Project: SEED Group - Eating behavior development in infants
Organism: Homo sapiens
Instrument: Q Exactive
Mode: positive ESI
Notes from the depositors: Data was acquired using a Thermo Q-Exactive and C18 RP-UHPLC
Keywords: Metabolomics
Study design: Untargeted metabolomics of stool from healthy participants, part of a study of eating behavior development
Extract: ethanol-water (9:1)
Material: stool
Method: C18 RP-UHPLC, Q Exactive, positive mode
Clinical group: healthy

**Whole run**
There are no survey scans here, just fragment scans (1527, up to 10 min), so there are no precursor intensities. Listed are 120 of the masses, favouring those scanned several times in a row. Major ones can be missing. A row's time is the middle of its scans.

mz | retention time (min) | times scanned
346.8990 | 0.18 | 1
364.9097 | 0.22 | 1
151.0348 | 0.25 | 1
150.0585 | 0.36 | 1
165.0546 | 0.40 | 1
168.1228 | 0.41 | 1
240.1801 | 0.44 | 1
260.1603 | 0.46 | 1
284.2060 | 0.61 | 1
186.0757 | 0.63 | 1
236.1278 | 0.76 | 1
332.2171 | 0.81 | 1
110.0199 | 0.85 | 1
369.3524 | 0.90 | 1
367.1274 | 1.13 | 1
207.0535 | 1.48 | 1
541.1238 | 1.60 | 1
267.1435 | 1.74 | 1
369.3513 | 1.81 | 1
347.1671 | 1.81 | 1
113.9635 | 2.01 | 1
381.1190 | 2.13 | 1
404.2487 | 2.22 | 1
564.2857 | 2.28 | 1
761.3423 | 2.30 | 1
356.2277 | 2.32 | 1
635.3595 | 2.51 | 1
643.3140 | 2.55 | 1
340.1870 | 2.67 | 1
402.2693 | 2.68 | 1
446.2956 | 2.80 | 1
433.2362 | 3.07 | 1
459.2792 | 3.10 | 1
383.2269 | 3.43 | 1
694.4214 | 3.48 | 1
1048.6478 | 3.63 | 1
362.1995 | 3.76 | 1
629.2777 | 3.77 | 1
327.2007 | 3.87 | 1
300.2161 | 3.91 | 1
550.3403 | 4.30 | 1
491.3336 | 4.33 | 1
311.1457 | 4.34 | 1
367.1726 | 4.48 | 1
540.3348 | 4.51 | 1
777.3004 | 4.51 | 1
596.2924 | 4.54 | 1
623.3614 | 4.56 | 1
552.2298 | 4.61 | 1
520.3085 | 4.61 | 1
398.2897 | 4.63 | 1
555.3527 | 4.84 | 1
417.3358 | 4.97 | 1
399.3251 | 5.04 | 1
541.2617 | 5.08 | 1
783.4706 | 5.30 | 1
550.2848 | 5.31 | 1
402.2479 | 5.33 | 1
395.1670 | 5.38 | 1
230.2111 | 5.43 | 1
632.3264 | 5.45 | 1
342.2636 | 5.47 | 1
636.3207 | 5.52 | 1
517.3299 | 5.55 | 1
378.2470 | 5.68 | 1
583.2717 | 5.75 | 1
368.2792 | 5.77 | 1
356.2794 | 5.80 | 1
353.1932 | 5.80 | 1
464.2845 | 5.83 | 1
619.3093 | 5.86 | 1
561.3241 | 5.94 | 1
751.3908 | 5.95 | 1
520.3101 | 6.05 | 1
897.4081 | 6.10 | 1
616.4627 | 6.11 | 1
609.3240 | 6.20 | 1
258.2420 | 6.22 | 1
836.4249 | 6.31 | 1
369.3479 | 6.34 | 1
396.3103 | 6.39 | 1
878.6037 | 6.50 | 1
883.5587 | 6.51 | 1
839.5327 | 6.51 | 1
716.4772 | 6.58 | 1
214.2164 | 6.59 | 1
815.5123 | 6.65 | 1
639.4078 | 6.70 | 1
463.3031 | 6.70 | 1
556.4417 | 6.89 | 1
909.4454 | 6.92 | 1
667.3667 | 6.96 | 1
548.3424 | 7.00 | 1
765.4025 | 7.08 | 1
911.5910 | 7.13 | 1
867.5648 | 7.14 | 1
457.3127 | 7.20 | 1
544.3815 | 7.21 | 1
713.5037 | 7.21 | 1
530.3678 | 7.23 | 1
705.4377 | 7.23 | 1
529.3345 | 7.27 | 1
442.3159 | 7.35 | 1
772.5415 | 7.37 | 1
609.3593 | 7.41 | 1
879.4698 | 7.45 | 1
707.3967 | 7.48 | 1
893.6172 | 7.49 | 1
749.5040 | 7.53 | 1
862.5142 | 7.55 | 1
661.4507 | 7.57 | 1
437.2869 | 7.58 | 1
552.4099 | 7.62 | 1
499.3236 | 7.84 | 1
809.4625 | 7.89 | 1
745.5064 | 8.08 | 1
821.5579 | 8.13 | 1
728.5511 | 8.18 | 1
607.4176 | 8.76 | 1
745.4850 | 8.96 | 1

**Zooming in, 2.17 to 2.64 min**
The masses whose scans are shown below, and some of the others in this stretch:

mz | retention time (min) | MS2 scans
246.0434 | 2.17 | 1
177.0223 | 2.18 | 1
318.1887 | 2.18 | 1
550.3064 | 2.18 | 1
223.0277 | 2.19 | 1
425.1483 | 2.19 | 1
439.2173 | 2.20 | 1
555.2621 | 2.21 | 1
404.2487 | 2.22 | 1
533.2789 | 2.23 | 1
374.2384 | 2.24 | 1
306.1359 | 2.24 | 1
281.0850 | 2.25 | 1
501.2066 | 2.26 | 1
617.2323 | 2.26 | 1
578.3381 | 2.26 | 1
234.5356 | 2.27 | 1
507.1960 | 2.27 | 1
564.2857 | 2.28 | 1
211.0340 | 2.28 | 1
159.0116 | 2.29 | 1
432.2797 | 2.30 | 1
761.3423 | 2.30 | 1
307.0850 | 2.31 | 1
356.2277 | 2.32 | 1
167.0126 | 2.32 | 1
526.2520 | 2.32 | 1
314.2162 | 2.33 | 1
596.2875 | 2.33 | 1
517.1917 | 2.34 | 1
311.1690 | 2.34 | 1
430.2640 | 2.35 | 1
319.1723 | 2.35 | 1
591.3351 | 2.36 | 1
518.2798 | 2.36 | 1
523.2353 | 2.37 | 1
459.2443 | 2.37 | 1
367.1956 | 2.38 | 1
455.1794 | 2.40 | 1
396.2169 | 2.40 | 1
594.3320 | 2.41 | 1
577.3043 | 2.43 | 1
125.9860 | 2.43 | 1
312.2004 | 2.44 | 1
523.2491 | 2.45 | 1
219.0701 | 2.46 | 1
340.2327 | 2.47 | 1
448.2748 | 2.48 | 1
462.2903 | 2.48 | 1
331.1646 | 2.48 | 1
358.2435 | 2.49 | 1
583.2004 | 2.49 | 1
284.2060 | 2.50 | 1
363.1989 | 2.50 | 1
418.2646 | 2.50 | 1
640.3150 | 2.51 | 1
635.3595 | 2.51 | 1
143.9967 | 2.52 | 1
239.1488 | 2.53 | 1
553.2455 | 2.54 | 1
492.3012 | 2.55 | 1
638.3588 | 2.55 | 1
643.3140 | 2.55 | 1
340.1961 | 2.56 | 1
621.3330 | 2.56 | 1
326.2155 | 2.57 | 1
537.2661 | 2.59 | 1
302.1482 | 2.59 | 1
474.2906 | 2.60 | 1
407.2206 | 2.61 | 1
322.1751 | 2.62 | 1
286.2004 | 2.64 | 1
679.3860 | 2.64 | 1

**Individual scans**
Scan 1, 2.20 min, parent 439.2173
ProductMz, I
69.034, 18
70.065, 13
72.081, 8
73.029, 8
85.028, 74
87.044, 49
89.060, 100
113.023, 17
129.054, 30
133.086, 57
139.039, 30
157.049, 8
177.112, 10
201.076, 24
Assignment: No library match. Tentative formulas, best first: C20H31N4O7+, score 0.24. Small ions: 139.039 C7H7O3+, 129.054 C6H9O3+, 113.023 C5H5O3+, 89.060 C4H9O2+, 87.044 C4H7O2+, 85.028 C4H5O2+, 73.029 C3H5O2+, 72.081 C4H10N+, 70.065 C4H8N+, 69.034 C4H5O+. Possible markers: 89.060 (polyethylene glycol unit).

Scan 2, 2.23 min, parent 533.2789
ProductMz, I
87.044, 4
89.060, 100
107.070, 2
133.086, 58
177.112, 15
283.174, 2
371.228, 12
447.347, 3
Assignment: C22H45O14+; most likely C22H44O14 as [M+H]+. No structure assigned. Estimated probability 0.93. Class: Organooxygen compounds.
Structure candidates for C22H44O14 [M+H]+, most likely first: 0.19 OCCOCCOCCOCCOCCOCCOCCOCCOC1OC(CO)C(O)C(O)C1O (in silico) | 0.81 none of these
Annotated peaks: 89.060 C4H9O2+ | 177.112 C8H17O4+ | 371.228 C16H35O9+ (loss of C6H10O5)

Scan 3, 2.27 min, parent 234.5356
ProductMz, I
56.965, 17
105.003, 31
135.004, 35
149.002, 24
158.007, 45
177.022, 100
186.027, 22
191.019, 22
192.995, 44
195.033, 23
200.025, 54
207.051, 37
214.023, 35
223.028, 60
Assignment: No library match. Formula: undetermined.

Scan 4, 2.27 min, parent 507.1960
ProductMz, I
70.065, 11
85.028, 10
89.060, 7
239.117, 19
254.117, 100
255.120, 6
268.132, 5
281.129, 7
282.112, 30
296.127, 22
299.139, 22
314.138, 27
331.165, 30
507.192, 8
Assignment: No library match. Tentative formulas, best first: C24H31N2O10+, score 0.21. Losses from the precursor: C6H8O6 to 331.165. Small ions: 89.060 C4H9O2+, 85.028 C4H5O2+, 70.065 C4H8N+.

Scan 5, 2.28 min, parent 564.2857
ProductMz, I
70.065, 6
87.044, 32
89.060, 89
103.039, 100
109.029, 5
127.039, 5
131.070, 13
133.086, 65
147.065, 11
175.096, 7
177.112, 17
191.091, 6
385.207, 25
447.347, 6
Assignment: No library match. Tentative formulas, best first: C22H46NO15+, score 0.47. Small ions: 131.070 C6H11O3+, 103.039 C4H7O3+, 89.060 C4H9O2+, 87.044 C4H7O2+, 70.065 C4H8N+. Possible markers: 89.060 (polyethylene glycol unit).

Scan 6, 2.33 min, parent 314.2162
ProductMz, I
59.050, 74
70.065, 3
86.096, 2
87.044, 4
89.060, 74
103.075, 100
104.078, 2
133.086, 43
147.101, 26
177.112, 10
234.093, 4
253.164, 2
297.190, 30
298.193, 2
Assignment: Likely hexaethylene glycol monomethyl ether, COCCOCCOCCOCCOCCOCCO (C13H28O7, [M+NH4]+). Estimated probability 0.78. Class: Organooxygen compounds.
Structure candidates for C13H28O7 [M+NH4]+, most likely first: 0.78 hexaethylene glycol monomethyl ether, COCCOCCOCCOCCOCCOCCO | 0.22 none of these
Annotated peaks: 59.050 C3H7O+ | 89.060 C4H9O2+ | 103.075 C5H11O2+ (*CCOCCOC) | 147.101 C7H15O3+ (*CCOCCOCCOC) | 297.190 C13H29O7+ (loss of NH3)

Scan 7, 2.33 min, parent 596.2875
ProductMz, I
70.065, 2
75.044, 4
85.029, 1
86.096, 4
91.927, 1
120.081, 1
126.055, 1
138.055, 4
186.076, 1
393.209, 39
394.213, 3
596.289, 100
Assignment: C24H47NNaO14+; most likely C24H47NO14 as [M+Na]+. No structure assigned. Estimated probability 0.84. Class: Organooxygen compounds. This ion alone may not settle the call.
Annotated peaks: 70.065 C4H8N+ | 75.044 C3H7O2+ | 86.096 C5H12N+ | 138.055 C7H8NO2+ | 393.209 C16H34NaO9+ | 596.289 C24H47NNaO14+ precursor

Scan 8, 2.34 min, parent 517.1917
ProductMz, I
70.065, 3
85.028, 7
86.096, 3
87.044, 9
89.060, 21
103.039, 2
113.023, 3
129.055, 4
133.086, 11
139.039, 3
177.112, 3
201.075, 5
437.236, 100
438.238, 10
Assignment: Tentatively O=S(=O)(O)OCCOCCOCCOCCOCCOCCOCCOCCOCCO (C18H38O13S, [M+Na]+). This ion alone may not settle the call. Estimated probability 0.59.
Annotated peaks: 85.028 C4H5O2+ | 87.044 C4H7O2+ | 89.060 C4H9O2+ | 201.075 C9H13O5+ | 437.236 C18H38NaO10+ (loss of SO3)

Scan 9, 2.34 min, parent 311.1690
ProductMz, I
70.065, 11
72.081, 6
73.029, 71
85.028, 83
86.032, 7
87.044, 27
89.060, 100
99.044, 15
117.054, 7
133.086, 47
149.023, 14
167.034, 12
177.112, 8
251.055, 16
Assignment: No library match. Formula: undetermined. Small ions: 117.054 C5H9O3+, 99.044 C5H7O2+, 89.060 C4H9O2+, 87.044 C4H7O2+, 85.028 C4H5O2+, 73.029 C3H5O2+, 72.081 C4H10N+, 70.065 C4H8N+. Possible markers: 89.060 (polyethylene glycol unit).

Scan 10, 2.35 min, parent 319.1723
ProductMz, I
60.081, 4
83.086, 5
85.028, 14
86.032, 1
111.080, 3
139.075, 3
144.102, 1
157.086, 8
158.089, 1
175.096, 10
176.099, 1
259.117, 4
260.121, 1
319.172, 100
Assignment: Appears at about the same time as scan 6, and the two masses fit one molecule, C13H28O7, as [M+NH4]+ there and [M+Na]+ here. Tentatively hexaethylene glycol monomethyl ether, COCCOCCOCCOCCOCCOCCO (C13H28O7, [M+Na]+). Estimated probability 0.64. Class: Organooxygen compounds. This ion alone may not settle the call.
Annotated peaks: 83.086 C6H11+ | 85.028 C4H5O2+ | 111.080 C7H11O+ | 139.075 C8H11O2+ | 157.086 C8H13O3+ | 175.096 C8H15O4+ | 319.172 C13H28NaO7+ precursor

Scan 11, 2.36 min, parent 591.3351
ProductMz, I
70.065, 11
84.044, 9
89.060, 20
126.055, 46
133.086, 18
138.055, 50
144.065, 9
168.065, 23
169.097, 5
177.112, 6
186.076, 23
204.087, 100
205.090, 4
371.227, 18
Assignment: C24H51N2O14+; most likely C24H47NO14 as [M+NH4]+. No structure assigned. Estimated probability 0.91. Class: Organooxygen compounds.
Structure candidates for C24H47NO14 [M+NH4]+, most likely first: 0.16 CC(=O)NC1C(OCCOCCOCCOCCOCCOCCOCCOCCO)OC(CO)C(O)C1O (in silico) | 0.84 none of these
Annotated peaks: 70.065 C4H8N+ | 84.044 C4H6NO+ | 89.060 C4H9O2+ | 126.055 C6H8NO2+ | 138.055 C7H8NO2+ | 144.065 C6H10NO3+ | 168.065 C8H10NO3+ | 169.097 C8H13N2O2+ | 177.112 C8H17O4+ | 186.076 C8H12NO4+ | 204.087 C8H14NO5+ | 371.227 C16H35O9+

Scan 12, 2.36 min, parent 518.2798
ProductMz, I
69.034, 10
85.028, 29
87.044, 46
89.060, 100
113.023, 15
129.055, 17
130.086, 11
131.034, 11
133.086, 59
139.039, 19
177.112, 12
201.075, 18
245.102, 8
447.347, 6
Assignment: C21H44NO13+; most likely C21H40O13 as [M+NH4]+. No structure assigned. Estimated probability 0.96.
Annotated peaks: 69.034 C4H5O+ | 85.028 C4H5O2+ | 87.044 C4H7O2+ | 89.060 C4H9O2+ | 113.023 C5H5O3+ | 129.055 C6H9O3+ | 131.034 C5H7O4+ | 139.039 C7H7O3+ | 177.112 C8H17O4+ | 201.075 C9H13O5+ | 245.102 C11H17O6+

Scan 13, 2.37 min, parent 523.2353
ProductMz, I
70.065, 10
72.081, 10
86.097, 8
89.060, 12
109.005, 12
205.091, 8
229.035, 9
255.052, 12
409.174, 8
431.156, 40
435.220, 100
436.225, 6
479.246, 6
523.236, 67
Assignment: Elutes with scan 12, and together they fit one molecule, C21H40O13, as [M+NH4]+ there and [M+Na]+ here. Going by this scan only: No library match. Formula: undetermined. Small ions: 89.060 C4H9O2+, 86.097 C5H12N+, 72.081 C4H10N+, 70.065 C4H8N+.

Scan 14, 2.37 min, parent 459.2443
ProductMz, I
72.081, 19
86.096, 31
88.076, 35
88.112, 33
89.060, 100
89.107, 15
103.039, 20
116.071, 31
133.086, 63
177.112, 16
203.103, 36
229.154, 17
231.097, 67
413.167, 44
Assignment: Tentative composition C20H35N4O8+. Estimated probability 0.59.
Annotated peaks: 72.081 C4H10N+ | 86.096 C5H12N+ | 88.076 C4H10NO+ | 88.112 C5H14N+ | 89.060 C4H9O2+ | 89.107 C4H13N2+ | 103.039 C4H7O3+ | 116.071 C5H10NO2+ | 177.112 C8H17O4+ | 203.103 C8H15N2O4+ | 229.154 C11H21N2O3+ | 231.097 C9H15N2O5+

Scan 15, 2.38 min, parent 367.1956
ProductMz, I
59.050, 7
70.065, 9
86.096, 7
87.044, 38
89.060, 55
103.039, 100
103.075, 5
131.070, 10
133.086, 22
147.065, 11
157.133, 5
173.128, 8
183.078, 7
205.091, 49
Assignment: C16H31O9+; most likely C16H30O9 as [M+H]+. No structure assigned. This scan alone may not settle the call. Estimated probability 0.85.
Structure candidates for C16H30O9 [M+H]+, most likely first: 0.15 O=C1COCCOCCOCCOCCOCCOCCOCCO1 (in silico) | 0.85 none of these
Annotated peaks: 59.050 C3H7O+ | 87.044 C4H7O2+ | 89.060 C4H9O2+ | 103.039 C4H7O3+ | 103.075 C5H11O2+ | 131.070 C6H11O3+ | 147.065 C6H11O4+

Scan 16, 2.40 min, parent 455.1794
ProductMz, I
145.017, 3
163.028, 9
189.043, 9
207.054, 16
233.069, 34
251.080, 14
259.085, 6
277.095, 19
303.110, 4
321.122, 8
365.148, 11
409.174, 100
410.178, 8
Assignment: Reads as metal adduct ion. Estimated probability 0.56.

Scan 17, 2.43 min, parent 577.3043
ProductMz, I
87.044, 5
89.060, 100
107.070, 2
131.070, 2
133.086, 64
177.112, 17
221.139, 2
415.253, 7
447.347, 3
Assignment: C24H49O15+; most likely C24H48O15 as [M+H]+. No structure assigned. Estimated probability 0.90. Class: Organooxygen compounds.
Structure candidates for C24H48O15 [M+H]+, most likely first: 0.22 OCCOCCOCCOCCOCCOCCOCCOCCOCCOC1OC(CO)C(O)C(O)C1O (in silico) | 0.78 none of these
Annotated peaks: 87.044 C4H7O2+ | 89.060 C4H9O2+ | 177.112 C8H17O4+ | 415.253 C18H39O10+ (loss of C6H10O5)

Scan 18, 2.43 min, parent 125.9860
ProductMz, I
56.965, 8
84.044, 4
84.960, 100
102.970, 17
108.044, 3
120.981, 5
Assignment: Reads as calcium adduct ion (CaC3H4NO2+). Estimated probability 0.65.

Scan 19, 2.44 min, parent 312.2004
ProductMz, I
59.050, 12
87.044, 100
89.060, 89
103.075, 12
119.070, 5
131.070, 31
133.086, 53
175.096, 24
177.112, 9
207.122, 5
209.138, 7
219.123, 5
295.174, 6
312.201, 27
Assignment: C13H30NO7+; most likely C13H26O7 as [M+NH4]+. No structure assigned. Estimated probability 0.80.
Structure candidates for C13H26O7 [M+NH4]+, most likely first: 0.29 COCCOCCOCCOCCOCCC(=O)OC | 0.04 OCCOCCOCCOCCOCCOCC1CO1 | 0.04 COCCOCCOCCOCCOCCOCC=O | 0.63 none of these
Annotated peaks: 59.050 C3H7O+ | 87.044 C4H7O2+ | 89.060 C4H9O2+ | 103.075 C5H11O2+ | 119.070 C5H11O3+ (loss of C8H19NO4) | 131.070 C6H11O3+ | 177.112 C8H17O4+ (loss of C5H13NO3) | 207.122 C9H19O5+ (loss of C4H11NO2) | 209.138 C9H21O5+ (loss of C4H9NO2) | 219.123 C10H19O5+ | 295.174 C13H27O7+ (loss of NH3) | 312.201 C13H30NO7+ precursor

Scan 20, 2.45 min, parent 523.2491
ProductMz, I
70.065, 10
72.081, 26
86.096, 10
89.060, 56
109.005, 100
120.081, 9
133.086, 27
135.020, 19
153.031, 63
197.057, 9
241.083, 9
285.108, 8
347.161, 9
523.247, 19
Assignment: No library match. Formula: undetermined. Small ions: 120.081 C8H10N+, 89.060 C4H9O2+, 86.096 C5H12N+, 72.081 C4H10N+, 70.065 C4H8N+. Possible markers: 89.060 (polyethylene glycol unit).

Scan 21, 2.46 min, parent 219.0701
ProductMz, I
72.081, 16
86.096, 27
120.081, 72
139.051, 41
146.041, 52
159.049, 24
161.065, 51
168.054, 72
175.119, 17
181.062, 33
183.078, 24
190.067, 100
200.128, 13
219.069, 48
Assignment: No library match. Formula: undetermined. Losses from the precursor: C2H4O2 to 159.049.

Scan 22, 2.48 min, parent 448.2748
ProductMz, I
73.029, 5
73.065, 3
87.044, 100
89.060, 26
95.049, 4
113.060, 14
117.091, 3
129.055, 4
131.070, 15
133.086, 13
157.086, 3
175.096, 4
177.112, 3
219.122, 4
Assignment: Tentative composition C18H42NO11+. Estimated probability 0.66.
Annotated peaks: 73.029 C3H5O2+ | 87.044 C4H7O2+ | 89.060 C4H9O2+ | 95.049 C6H7O+ | 113.060 C6H9O2+ | 129.055 C6H9O3+ | 131.070 C6H11O3+ | 175.096 C8H15O4+

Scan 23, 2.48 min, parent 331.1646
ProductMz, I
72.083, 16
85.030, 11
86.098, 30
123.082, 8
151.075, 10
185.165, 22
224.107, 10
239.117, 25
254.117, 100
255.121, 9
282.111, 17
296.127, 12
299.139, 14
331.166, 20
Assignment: Tentative composition C18H23N2O4+. This scan alone may not settle the call. Estimated probability 0.88.
Annotated peaks: 151.075 C9H11O2+ (loss of C9H12N2O2) | 224.107 C15H14NO+ (loss of C3H9NO3) | 239.117 C15H15N2O+ (loss of C3H8O3) | 254.117 C16H16NO2+ (loss of C2H7NO2) | 282.111 C17H16NO3+ | 296.127 C18H18NO3+ (loss of H2O + NH3) | 299.139 C17H19N2O3+ (loss of CH4O) | 331.166 C18H23N2O4+ precursor

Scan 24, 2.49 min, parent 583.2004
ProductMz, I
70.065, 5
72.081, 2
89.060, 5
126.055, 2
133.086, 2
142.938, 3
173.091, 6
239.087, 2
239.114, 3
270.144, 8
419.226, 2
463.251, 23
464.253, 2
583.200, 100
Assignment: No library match. Formula: undetermined. Small ions: 173.091 C7H13N2O3+, 126.055 C6H8NO2+, 89.060 C4H9O2+, 72.081 C4H10N+, 70.065 C4H8N+. Possible markers: 89.060 (polyethylene glycol unit), 70.065 (proline immonium).

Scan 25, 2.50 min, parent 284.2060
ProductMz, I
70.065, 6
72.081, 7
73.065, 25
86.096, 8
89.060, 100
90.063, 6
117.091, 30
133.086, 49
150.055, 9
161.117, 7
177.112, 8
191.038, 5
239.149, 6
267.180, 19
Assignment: Tentatively 3,6,9,12,15-Pentaoxaheptadecan-1-ol, CCOCCOCCOCCOCCOCCO (C12H26O6, [M+NH4]+). Estimated probability 0.60. Class: Organooxygen compounds.
Structure candidates for C12H26O6 [M+NH4]+, most likely first: 0.60 3,6,9,12,15-Pentaoxaheptadecan-1-ol, CCOCCOCCOCCOCCOCCO | 0.40 none of these
Annotated peaks: 73.065 C4H9O+ | 89.060 C4H9O2+ | 117.091 C6H13O2+ | 239.149 C10H23O6+ (loss of C2H7N) | 267.180 C12H27O6+ (loss of NH3)

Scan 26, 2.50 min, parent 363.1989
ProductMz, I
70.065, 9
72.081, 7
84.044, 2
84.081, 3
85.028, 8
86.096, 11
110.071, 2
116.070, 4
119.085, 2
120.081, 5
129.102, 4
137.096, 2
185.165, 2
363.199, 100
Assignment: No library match. Tentative formulas, best first: C13H27N6O6+, score 0.09. Small ions: 137.096 C9H13O+, 129.102 C6H13N2O+, 120.081 C8H10N+, 119.085 C9H11+, 116.070 C5H10NO2+, 110.071 C5H8N3+, 86.096 C5H12N+, 85.028 C4H5O2+, 84.081 C5H10N+, 84.044 C4H6NO+, 72.081 C4H10N+, 70.065 C4H8N+. Possible markers: 120.081 (phenylalanine immonium), 110.071 (histidine immonium), 86.096 (leucine or isoleucine immonium).

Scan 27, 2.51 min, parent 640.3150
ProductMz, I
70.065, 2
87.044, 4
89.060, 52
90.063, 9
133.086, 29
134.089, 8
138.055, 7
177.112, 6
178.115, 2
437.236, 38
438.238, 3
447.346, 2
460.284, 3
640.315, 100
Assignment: C26H51NNaO15+; most likely C26H51NO15 as [M+Na]+. No structure assigned. This ion alone may not settle the call. Estimated probability 0.83.
Annotated peaks: 70.065 C4H8N+ | 87.044 C4H7O2+ | 89.060 C4H9O2+ | 138.055 C7H8NO2+ | 177.112 C8H17O4+ | 437.236 C18H38NaO10+ | 640.315 C26H51NNaO15+ precursor

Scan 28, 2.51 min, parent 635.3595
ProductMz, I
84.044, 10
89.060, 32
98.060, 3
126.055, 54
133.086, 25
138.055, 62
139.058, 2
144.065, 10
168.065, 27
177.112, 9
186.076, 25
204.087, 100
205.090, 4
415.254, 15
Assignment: Comes out with scan 27, and the two masses fit one molecule, C26H51NO15, as [M+Na]+ there and [M+NH4]+ here. The ion is then C26H55N2O15+.
Structure candidates for C26H51NO15 [M+NH4]+, most likely first: 0.17 CC(=O)NC1C(OCCOCCOCCOCCOCCOCCOCCOCCOCCO)OC(CO)C(O)C1O (in silico) | 0.83 none of these
Annotated peaks: 84.044 C4H6NO+ | 89.060 C4H9O2+ | 126.055 C6H8NO2+ | 138.055 C7H8NO2+ | 144.065 C6H10NO3+ | 168.065 C8H10NO3+ | 177.112 C8H17O4+ | 186.076 C8H12NO4+ | 204.087 C8H14NO5+ | 415.254 C18H39O10+

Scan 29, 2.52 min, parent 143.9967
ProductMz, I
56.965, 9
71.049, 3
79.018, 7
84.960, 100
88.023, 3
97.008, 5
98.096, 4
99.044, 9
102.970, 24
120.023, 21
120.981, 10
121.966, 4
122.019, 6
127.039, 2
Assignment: Reads as inorganic or metal-containing ion. Estimated probability 0.80.

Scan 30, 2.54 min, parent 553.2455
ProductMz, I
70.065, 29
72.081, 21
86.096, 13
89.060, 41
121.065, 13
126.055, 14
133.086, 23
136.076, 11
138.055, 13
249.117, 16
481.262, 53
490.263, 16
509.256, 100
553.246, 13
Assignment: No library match. Formula: undetermined. Losses from the precursor: CO2 to 509.256. Small ions: 138.055 C7H8NO2+, 136.076 C8H10NO+, 126.055 C6H8NO2+, 121.065 C8H9O+, 89.060 C4H9O2+, 86.096 C5H12N+, 72.081 C4H10N+, 70.065 C4H8N+. Possible markers: 89.060 (polyethylene glycol unit), 70.065 (proline immonium).

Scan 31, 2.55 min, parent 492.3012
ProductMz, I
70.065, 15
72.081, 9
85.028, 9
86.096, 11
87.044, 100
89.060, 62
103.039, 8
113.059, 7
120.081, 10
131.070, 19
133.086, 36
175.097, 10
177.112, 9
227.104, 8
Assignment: Tentative composition C20H46NO12+. Estimated probability 0.68. Class: Organooxygen compounds.
Structure candidates for C20H42O12 [M+NH4]+, most likely first: 0.34 OCCOCCOCCOCCOCCOOCCOCCOCCOCCOCCO | 0.66 none of these
Annotated peaks: 85.028 C4H5O2+ | 87.044 C4H7O2+ | 89.060 C4H9O2+ | 103.039 C4H7O3+ | 113.059 C6H9O2+ | 131.070 C6H11O3+ | 175.097 C8H15O4+ | 177.112 C8H17O4+

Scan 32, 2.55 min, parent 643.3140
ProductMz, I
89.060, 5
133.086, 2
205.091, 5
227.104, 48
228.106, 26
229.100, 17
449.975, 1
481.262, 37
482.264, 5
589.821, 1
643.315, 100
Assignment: Tentative composition C26H52NaO16+. This scan alone may not settle the call. Estimated probability 0.69.
Annotated peaks: 89.060 C4H9O2+ | 229.100 C18H13+ | 481.262 C20H42NaO11+ (loss of C6H10O5) | 643.315 C26H52NaO16+ precursor

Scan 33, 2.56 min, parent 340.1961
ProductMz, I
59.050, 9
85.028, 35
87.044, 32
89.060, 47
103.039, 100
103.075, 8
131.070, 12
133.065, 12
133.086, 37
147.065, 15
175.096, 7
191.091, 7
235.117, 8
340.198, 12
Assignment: Tentatively 1,4,7,10,13,16,19-heptaoxacyclohenicosan-2-one, O=C1COCCOCCOCCOCCOCCOCCO1 (C14H26O8, [M+NH4]+). Estimated probability 0.53.
Structure candidates for C14H26O8 [M+NH4]+, most likely first: 0.53 1,4,7,10,13,16,19-heptaoxacyclohenicosan-2-one, O=C1COCCOCCOCCOCCOCCOCCO1 | 0.47 none of these
Annotated peaks: 59.050 C3H7O+ | 85.028 C4H5O2+ | 87.044 C4H7O2+ | 89.060 C4H9O2+ | 103.039 C4H7O3+ | 103.075 C5H11O2+ | 131.070 C6H11O3+ | 133.065 C9H9O+ | 147.065 C6H11O4+ (loss of C8H19NO4) | 175.096 C8H15O4+ (loss of C6H15NO4) | 191.091 C8H15O5+ (loss of C6H15NO3) | 235.117 C10H19O6+ (loss of C4H11NO2) | 340.198 C14H30NO8+ precursor

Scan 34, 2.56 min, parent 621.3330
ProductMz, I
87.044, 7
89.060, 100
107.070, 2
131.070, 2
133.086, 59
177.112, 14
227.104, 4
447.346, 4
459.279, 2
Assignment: C26H53O16+; most likely C26H52O16 as [M+H]+. No structure assigned. Estimated probability 0.89. Class: Organooxygen compounds.
Structure candidates for C26H52O16 [M+H]+, most likely first: 0.19 OCCOCCOCCOCCOCCOCCOCCOCCOCCOCCOC1OC(CO)C(O)C(O)C1O (in silico) | 0.03 OCCOCCOCCOCCOCCOCCOCCOCCOCCOCCOCC1OC(O)C(O)C(O)C1O | 0.78 none of these
Annotated peaks: 87.044 C4H7O2+ | 89.060 C4H9O2+ | 177.112 C8H17O4+

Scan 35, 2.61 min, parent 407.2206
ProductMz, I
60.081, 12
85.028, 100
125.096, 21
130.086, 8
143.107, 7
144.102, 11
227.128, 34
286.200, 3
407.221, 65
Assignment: C18H35N2O6S+; most likely C18H34N2O6S as [M+H]+. No structure assigned. Estimated probability 0.92.
Structure candidates for C18H34N2O6S [M+H]+, most likely first: 0.19 CCCCCC(CC(=O)OC(CC(=O)[O-])C[N+](C)(C)C)SCC(N)C(=O)O (in silico) | 0.81 none of these
Annotated peaks: 60.081 C3H10N+ | 85.028 C4H5O2+ | 125.096 C8H13O+ | 130.086 C6H12NO2+ | 143.107 C8H15O2+ | 144.102 C7H14NO2+ | 227.128 C12H19O4+ (loss of C6H16N2O2S) | 407.221 C18H35N2O6S+ precursor

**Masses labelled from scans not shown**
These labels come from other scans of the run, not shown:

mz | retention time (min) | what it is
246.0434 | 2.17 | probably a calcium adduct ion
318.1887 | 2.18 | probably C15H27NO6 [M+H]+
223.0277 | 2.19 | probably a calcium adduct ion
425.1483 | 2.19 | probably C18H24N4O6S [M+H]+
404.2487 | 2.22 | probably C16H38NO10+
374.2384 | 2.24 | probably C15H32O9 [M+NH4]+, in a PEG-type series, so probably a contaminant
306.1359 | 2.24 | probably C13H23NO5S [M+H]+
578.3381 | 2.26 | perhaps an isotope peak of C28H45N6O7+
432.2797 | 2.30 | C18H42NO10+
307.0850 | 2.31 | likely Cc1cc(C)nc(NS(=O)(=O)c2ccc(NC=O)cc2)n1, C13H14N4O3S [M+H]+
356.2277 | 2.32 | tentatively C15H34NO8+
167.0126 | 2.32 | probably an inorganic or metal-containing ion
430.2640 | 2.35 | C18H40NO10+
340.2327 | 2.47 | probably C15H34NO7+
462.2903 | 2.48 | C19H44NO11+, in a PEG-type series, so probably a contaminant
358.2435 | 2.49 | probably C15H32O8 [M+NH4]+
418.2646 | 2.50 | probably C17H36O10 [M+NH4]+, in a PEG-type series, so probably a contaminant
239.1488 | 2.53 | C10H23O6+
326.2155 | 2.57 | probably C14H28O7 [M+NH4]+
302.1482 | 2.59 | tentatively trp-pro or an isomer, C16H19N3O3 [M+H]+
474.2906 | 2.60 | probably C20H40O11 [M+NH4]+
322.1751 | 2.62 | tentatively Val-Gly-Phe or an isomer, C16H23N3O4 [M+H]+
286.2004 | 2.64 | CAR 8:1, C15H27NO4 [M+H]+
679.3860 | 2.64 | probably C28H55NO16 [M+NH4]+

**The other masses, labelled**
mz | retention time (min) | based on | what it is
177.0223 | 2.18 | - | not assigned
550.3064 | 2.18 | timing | probably [M+NH4]+ of the molecule that gives 533.2789 (C22H44O14)
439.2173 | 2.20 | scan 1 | not assigned
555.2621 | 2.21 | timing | probably [M+Na]+ of the molecule that gives 533.2789 (C22H44O14)
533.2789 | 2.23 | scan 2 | probably C22H44O14 [M+H]+
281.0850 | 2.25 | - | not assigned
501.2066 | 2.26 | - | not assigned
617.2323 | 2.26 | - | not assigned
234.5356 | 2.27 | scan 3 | not assigned
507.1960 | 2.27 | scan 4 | not assigned
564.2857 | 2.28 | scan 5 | not assigned
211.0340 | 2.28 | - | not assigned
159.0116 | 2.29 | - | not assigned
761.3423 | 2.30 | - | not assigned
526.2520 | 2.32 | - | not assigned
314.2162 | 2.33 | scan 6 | likely hexaethylene glycol monomethyl ether, C13H28O7 [M+NH4]+, usually a lab contaminant
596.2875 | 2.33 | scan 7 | probably C24H47NO14 [M+Na]+
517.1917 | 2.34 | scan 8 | tentatively O=S(=O)(O)OCCOCCOCCOCCOCCOCCOCCOCCOCCO, C18H38O13S [M+Na]+, usually a lab contaminant
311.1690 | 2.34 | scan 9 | not assigned
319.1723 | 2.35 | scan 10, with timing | probably [M+Na]+ of the molecule that gives 314.2162 (likely hexaethylene glycol monomethyl ether), usually a lab contaminant
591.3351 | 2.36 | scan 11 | probably C24H47NO14 [M+NH4]+
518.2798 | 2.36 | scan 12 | probably C21H40O13 [M+NH4]+
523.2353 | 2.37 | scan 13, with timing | probably [M+Na]+ of the molecule that gives 518.2798 (C21H40O13)
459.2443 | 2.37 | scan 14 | tentatively C20H35N4O8+
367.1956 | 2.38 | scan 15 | probably C16H30O9 [M+H]+
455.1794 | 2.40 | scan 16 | probably a metal adduct ion
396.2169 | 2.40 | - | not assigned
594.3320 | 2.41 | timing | probably [M+NH4]+ of the molecule that gives 577.3043 (C24H48O15)
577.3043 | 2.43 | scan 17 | probably C24H48O15 [M+H]+
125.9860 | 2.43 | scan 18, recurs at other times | probably a calcium adduct ion (perhaps background, or a peak's tail)
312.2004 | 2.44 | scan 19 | probably C13H26O7 [M+NH4]+
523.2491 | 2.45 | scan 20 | not assigned
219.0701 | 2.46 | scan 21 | not assigned
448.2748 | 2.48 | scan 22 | tentatively C18H42NO11+
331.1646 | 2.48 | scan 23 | tentatively C18H23N2O4+
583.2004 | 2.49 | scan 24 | not assigned
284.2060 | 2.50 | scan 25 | tentatively 3,6,9,12,15-Pentaoxaheptadecan-1-ol, C12H26O6 [M+NH4]+, usually a lab contaminant
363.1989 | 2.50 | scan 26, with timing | probably [M+Na]+ of the molecule that gives 358.2435 (C15H32O8)
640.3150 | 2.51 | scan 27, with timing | probably [M+Na]+ of the molecule that gives 635.3595 (C26H51NO15)
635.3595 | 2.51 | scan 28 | probably C26H51NO15 [M+NH4]+
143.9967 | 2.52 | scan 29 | probably an inorganic or metal-containing ion
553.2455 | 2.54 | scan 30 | not assigned
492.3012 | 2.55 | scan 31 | tentatively C20H46NO12+
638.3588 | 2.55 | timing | probably [M+NH4]+ of the molecule that gives 621.3330 (C26H52O16)
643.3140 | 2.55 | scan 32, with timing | probably [M+Na]+ of the molecule that gives 621.3330 (C26H52O16)
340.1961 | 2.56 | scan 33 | tentatively 1,4,7,10,13,16,19-heptaoxacyclohenicosan-2-one, C14H26O8 [M+NH4]+, usually a lab contaminant
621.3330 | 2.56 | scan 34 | probably C26H52O16 [M+H]+
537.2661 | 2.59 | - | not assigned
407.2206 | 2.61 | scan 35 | probably C18H34N2O6S [M+H]+

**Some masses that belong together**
- At 2.23 min, 3 masses probably come from one molecule, C22H44O14: 533.2789 [M+H]+, 555.2621 [M+Na]+ and 550.3064 [M+NH4]+.
- At 2.33 min, 2 masses probably come from one molecule, likely hexaethylene glycol monomethyl ether (C13H28O7), usually a lab contaminant: 314.2162 [M+NH4]+ and 319.1723 [M+Na]+.
- At 2.36 min, 2 masses probably come from one molecule, C21H40O13: 518.2798 [M+NH4]+ and 523.2353 [M+Na]+.
- At 2.43 min, 2 masses probably come from one molecule, C24H48O15: 577.3043 [M+H]+ and 594.3320 [M+NH4]+.
- At 2.49 min, 2 masses probably come from one molecule, C15H32O8: 358.2435 [M+NH4]+ and 363.1989 [M+Na]+.
- At 2.51 min, 2 masses probably come from one molecule, C26H51NO15: 635.3595 [M+NH4]+ and 640.3150 [M+Na]+.
- At 2.56 min, 3 masses probably come from one molecule, C26H52O16: 621.3330 [M+H]+, 643.3140 [M+Na]+ and 638.3588 [M+NH4]+.